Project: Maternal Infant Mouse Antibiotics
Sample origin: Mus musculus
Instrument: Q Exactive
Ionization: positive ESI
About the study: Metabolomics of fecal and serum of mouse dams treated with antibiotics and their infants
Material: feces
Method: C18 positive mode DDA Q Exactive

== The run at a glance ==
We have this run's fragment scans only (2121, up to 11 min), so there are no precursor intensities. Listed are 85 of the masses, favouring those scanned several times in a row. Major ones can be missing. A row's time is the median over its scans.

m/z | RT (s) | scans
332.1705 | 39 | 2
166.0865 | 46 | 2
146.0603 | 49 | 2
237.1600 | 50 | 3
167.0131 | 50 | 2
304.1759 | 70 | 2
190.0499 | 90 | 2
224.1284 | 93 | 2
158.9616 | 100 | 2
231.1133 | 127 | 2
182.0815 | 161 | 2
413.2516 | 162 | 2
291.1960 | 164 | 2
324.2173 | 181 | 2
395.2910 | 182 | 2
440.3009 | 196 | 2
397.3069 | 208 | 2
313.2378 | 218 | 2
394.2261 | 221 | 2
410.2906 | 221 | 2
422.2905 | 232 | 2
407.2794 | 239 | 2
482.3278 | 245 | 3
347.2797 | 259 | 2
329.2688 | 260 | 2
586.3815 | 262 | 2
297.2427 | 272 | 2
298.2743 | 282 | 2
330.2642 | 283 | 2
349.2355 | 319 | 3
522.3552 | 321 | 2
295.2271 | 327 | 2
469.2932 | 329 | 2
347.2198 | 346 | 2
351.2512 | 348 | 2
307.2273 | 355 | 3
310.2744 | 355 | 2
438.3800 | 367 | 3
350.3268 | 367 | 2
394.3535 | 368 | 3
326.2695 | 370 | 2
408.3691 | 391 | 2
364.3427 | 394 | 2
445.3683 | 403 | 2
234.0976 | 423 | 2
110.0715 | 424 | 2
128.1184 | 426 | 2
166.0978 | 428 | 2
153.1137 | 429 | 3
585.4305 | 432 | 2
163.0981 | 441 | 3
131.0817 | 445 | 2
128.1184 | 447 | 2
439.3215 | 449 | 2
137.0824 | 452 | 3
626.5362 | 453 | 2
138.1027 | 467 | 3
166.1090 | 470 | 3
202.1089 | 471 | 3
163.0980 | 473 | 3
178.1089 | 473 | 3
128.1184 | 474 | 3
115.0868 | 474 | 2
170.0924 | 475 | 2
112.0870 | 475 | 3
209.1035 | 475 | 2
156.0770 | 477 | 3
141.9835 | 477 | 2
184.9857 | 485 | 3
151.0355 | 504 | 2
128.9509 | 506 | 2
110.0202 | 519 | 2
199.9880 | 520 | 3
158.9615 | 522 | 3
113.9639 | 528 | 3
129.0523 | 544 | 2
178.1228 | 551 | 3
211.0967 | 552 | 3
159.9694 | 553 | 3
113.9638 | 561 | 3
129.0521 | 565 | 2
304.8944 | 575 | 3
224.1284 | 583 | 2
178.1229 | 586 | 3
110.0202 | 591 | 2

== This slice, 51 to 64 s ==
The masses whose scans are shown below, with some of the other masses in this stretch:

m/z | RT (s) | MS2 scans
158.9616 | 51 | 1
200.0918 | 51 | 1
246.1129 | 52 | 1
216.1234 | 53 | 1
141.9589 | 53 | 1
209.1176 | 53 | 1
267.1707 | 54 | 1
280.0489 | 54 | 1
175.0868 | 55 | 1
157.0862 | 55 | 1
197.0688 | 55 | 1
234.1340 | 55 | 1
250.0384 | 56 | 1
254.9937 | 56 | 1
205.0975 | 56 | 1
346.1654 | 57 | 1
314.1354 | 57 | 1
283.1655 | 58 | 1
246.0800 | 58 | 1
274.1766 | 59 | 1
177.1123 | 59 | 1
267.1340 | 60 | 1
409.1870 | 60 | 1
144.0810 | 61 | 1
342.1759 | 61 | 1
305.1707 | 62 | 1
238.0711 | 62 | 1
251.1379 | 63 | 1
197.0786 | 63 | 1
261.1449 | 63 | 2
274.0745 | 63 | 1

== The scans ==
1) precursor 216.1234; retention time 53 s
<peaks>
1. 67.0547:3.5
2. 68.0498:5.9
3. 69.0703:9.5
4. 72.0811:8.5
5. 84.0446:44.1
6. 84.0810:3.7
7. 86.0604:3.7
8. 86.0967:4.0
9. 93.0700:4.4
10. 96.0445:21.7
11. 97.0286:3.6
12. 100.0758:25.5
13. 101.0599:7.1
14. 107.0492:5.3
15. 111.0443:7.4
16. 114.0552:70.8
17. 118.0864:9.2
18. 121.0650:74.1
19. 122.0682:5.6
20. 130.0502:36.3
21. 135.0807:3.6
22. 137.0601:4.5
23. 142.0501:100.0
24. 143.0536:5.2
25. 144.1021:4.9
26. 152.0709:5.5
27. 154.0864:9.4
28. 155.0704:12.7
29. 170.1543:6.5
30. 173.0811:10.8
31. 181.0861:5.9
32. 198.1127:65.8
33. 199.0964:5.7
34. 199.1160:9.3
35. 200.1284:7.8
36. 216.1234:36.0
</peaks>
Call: Ion C10H18NO4+, likely [M+H]+ of C10H17NO4; structure open. Estimated probability 0.96.
Chance of each structure for C10H17NO4 [M+H]+: CC(C)(O)CCN1C(=O)CCC1C(=O)O 0.42 | not listed 0.58

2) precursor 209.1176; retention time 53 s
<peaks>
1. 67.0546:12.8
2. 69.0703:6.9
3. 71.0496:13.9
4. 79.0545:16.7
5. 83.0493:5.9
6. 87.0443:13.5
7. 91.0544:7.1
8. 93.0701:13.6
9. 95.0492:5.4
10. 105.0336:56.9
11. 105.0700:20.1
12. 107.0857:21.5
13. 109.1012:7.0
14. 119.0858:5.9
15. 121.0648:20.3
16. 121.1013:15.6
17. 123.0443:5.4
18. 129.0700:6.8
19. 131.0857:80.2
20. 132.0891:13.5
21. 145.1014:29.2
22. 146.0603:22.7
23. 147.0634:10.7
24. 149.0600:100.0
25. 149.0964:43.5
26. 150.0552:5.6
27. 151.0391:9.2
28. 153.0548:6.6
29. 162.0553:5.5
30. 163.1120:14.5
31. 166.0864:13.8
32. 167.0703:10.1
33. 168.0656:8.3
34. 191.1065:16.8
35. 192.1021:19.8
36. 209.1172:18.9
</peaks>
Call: The ion is C12H17O3+. Estimated probability 0.99.

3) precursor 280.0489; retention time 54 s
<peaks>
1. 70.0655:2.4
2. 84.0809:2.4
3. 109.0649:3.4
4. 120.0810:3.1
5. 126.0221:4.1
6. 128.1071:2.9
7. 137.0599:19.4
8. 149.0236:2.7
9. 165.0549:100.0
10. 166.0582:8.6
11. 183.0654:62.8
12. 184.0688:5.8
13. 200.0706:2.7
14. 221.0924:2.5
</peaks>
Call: Ion formula probably C9H14NO7S+. Some main peaks are unassigned, so the spectrum may be mixed.

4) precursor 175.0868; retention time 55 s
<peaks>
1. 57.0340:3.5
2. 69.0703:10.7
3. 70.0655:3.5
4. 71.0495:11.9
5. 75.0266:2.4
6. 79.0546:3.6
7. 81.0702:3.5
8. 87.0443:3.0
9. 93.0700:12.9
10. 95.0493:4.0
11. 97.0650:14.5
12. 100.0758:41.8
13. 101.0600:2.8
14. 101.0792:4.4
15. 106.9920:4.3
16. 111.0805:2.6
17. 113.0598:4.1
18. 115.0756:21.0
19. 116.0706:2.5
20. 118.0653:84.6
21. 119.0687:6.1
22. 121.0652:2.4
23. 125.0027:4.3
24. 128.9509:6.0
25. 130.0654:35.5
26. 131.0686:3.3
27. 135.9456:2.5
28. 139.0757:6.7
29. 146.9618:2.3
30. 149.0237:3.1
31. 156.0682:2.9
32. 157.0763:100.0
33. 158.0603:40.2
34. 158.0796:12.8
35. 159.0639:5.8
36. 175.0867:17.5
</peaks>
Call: The ion is C10H11N2O+. Estimated probability 0.94.

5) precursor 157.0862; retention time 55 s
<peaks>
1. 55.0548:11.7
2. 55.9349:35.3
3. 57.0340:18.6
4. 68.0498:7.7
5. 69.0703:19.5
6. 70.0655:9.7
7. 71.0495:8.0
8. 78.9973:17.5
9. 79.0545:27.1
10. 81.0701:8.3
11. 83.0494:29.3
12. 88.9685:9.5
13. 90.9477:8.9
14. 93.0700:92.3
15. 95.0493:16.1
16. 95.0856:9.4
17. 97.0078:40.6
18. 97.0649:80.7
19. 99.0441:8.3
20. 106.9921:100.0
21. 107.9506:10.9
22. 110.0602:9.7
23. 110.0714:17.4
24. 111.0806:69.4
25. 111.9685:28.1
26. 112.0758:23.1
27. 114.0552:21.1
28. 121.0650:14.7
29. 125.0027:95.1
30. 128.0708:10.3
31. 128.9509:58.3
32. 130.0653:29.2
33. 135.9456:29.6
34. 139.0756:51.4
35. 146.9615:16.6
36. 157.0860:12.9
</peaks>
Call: Mass differences fit H2O to 139.0756, CH2O2 to 111.0806, C2H4O2 to 97.0649, CH2O2 + H2O to 93.0700. Ion C8H13O3+, likely [M+H]+ of C8H12O3; structure open.

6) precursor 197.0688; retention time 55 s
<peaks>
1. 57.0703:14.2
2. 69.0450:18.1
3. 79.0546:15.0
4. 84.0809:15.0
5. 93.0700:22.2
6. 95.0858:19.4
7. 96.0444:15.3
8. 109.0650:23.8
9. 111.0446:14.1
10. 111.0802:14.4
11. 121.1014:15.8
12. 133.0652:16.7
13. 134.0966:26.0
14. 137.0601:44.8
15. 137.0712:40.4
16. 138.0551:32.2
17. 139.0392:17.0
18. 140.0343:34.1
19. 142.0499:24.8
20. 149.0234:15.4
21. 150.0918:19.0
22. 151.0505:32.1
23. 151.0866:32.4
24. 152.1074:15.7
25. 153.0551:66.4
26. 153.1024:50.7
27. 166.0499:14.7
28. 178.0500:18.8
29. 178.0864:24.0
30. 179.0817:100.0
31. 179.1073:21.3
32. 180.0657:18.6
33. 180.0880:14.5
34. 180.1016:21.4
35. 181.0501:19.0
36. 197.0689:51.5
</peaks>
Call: Small ions: 153.0551 C8H9O3+, 142.0499 C6H8NO3+, 140.0343 C6H6NO3+, 138.0551 C7H8NO2+, 137.0601 C8H9O2+. No confident formula. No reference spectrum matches.

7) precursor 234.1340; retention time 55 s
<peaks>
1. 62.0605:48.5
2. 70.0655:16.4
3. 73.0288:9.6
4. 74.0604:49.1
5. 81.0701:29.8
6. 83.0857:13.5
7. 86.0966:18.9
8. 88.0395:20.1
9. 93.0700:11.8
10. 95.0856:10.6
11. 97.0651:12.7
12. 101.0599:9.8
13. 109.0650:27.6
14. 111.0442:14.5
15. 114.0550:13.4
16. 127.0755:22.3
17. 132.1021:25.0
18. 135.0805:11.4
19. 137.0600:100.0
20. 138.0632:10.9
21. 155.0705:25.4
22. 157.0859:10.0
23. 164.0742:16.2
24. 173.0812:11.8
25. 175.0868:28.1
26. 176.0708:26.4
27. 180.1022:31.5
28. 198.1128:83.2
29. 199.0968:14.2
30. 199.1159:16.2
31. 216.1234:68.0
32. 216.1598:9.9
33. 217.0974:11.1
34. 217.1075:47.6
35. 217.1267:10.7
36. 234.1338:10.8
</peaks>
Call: Ion C10H20NO5+, likely [M+H]+ of C10H19NO5; structure open. Estimated probability 0.91.

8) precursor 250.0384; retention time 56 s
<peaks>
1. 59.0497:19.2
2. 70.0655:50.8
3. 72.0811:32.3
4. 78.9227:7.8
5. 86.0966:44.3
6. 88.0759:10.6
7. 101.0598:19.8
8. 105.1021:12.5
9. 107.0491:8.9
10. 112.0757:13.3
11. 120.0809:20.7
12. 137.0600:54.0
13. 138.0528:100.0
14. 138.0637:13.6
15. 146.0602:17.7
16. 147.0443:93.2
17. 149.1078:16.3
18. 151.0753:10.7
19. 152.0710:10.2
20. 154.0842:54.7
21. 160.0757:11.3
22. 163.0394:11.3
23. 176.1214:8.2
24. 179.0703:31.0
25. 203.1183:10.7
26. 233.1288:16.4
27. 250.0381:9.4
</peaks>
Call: Small ions: 112.0757 C6H10NO+, 101.0598 C5H9O2+, 72.0811 C4H10N+, 70.0655 C4H8N+, 59.0497 C3H7O+. Often a marker: 70.0655 (proline immonium); isomers are possible. No confident formula. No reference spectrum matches.

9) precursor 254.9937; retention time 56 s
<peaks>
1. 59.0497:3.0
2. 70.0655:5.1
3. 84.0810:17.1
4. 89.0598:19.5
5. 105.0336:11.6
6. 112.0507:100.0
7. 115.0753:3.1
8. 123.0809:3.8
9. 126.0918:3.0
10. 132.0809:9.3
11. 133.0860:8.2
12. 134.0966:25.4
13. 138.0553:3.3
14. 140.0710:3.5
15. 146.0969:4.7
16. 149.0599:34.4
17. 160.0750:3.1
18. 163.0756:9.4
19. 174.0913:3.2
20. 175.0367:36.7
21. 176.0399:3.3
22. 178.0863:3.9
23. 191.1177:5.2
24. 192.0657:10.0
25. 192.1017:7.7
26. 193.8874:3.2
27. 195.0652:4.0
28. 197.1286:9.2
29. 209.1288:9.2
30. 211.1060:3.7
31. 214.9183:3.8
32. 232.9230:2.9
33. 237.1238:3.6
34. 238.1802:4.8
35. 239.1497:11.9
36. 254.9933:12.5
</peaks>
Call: Mass differences fit SO3 to 175.0367. No confident formula. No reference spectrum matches.

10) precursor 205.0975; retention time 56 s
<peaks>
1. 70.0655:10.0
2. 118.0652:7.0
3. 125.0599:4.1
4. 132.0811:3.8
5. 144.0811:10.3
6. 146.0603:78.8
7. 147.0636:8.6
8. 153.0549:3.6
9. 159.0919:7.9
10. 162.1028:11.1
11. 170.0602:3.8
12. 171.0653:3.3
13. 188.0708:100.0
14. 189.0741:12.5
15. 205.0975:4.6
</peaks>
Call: [M+H]+ of Tryptophan (C11H12N2O2); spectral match. NC(Cc1c[nH]c2ccccc12)C(=O)O The isomer O=C(O)CNCc1c[nH]c2ccccc12 fits about as well.

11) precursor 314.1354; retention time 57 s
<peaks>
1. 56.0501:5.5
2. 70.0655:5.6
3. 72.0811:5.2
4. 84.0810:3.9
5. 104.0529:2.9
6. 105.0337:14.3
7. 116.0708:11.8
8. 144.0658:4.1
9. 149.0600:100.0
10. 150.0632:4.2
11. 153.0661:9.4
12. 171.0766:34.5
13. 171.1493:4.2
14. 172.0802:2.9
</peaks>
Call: Small ions: 171.0766 C7H11N2O3+, 153.0661 C7H9N2O2+, 116.0708 C5H10NO2+, 70.0655 C4H8N+, 56.0501 C3H6N+. Tentative formulas, best first: C13H20N3O6+ 0.32. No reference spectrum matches.

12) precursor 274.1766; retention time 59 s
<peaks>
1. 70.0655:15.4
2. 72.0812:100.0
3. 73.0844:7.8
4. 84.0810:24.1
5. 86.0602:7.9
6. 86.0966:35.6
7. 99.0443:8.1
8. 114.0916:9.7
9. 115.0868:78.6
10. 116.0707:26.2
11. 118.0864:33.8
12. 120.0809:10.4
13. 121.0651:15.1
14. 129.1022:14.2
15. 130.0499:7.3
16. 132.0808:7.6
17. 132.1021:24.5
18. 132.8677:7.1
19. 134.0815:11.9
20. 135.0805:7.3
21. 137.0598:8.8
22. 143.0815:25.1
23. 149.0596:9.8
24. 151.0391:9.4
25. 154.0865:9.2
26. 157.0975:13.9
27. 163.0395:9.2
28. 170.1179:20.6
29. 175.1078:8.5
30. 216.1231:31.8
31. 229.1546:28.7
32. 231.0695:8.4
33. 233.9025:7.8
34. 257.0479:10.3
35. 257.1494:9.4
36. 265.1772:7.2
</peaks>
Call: Ion formula probably C12H24N3O4+. Estimated probability 0.55. Likely class: Carboxylic acids and derivatives.
Chance of each structure for C12H23N3O4 [M+H]+: Ala-Ala-Leu, CC(C)CC(NC(=O)C(C)NC(=O)C(C)N)C(=O)O 0.14 | Ala-Ala-Ile, CCC(C)C(NC(=O)C(C)NC(=O)C(C)N)C(=O)O 0.03 | not listed 0.83

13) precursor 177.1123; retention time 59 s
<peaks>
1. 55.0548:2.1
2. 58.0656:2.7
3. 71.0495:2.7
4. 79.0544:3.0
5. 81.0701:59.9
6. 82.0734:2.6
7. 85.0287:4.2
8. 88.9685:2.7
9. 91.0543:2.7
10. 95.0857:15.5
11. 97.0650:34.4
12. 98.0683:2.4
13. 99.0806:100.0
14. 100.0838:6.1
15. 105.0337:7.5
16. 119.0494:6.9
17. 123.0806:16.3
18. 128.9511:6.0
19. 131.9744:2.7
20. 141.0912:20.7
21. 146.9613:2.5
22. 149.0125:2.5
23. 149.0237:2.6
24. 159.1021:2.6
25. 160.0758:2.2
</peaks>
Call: Ion C8H17O4+, likely [M+H]+ of C8H16O4; structure open. Estimated probability 0.95.

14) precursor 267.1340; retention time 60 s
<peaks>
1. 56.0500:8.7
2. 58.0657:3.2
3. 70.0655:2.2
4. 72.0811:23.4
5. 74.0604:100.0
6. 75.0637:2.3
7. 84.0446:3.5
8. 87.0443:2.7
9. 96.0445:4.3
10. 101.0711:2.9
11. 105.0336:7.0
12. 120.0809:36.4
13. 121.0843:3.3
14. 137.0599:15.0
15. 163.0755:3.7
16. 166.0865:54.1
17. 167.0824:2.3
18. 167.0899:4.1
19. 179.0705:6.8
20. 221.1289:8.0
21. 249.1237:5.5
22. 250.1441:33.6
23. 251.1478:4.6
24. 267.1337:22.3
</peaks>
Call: C13H18N2O4, [M+H]+: H-Thr-Phe-OH or an isomer (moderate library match). C(N)(C(=O)NC(Cc1ccccc1)C(=O)O)C(C)O

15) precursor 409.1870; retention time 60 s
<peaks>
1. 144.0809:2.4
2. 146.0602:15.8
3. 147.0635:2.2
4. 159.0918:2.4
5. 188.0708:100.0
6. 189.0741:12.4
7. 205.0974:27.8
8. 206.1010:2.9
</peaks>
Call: Appears at about the same time as scan 10, and the two masses fit one molecule, C11H12N2O2, as [M+H]+ there and [2M+H]+ here. That would make the ion C22H25N4O4+.

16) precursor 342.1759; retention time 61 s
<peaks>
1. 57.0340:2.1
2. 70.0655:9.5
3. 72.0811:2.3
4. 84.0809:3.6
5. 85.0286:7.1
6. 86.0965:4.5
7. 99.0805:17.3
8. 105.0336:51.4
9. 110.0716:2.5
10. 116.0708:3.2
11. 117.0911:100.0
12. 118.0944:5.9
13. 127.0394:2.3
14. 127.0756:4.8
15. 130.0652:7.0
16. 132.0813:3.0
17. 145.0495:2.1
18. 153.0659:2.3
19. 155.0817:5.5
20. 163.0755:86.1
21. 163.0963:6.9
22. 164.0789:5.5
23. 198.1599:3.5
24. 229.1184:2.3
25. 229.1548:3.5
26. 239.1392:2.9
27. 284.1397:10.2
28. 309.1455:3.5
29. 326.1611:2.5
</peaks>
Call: The ion is C13H28NO9+. Estimated probability 0.98.

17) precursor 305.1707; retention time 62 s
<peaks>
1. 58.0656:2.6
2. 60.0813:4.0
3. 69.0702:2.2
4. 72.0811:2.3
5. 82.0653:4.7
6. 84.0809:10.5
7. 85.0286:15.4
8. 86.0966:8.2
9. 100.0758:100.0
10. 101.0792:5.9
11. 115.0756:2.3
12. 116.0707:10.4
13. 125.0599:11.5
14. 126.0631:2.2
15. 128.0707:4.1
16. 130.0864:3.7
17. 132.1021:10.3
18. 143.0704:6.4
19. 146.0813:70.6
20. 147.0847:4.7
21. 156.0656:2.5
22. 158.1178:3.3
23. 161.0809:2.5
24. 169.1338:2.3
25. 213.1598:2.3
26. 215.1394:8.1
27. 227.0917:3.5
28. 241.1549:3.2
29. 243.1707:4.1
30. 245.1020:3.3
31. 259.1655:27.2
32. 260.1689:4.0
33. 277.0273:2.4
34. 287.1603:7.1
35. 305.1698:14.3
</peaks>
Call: Ion C13H25N2O6+, likely [M+H]+ of C13H24N2O6; structure open. Estimated probability 1.00. Likely class: Carboxylic acids and derivatives.

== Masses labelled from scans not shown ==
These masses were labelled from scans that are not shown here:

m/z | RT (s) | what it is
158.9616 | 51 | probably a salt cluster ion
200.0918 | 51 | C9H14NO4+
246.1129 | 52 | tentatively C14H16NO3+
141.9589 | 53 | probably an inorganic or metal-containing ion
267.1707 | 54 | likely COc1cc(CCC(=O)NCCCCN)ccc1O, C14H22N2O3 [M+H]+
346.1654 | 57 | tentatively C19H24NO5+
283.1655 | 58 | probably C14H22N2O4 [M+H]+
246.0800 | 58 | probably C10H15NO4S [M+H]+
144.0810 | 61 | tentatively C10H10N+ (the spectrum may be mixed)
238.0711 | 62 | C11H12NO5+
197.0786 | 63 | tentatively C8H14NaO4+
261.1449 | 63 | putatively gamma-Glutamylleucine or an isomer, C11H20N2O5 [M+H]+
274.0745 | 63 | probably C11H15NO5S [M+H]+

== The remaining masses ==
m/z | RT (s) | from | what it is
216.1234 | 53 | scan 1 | probably C10H17NO4 [M+H]+
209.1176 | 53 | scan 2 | C12H17O3+
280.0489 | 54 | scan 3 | tentatively C9H14NO7S+ (the spectrum may be mixed)
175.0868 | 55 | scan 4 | C10H11N2O+
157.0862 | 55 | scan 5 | probably C8H12O3 [M+H]+
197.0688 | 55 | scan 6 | unknown
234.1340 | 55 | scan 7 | probably C10H19NO5 [M+H]+
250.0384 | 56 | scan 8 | unknown
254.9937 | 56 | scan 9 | unknown
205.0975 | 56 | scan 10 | putatively Tryptophan or an isomer, C11H12N2O2 [M+H]+
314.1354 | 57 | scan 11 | unknown
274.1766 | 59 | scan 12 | tentatively C12H24N3O4+
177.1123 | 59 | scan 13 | probably C8H16O4 [M+H]+
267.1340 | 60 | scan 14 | tentatively H-Thr-Phe-OH or an isomer, C13H18N2O4 [M+H]+
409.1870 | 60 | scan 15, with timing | probably [2M+H]+ of the molecule that gives 205.0975 (putatively Tryptophan or an isomer)
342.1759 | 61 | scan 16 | C13H28NO9+
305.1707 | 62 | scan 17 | probably C13H24N2O6 [M+H]+
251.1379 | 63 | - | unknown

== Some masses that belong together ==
- At 56 s, 2 masses probably come from one molecule, putatively Tryptophan or an isomer (C11H12N2O2): 205.0975 [M+H]+ and 409.1870 [2M+H]+.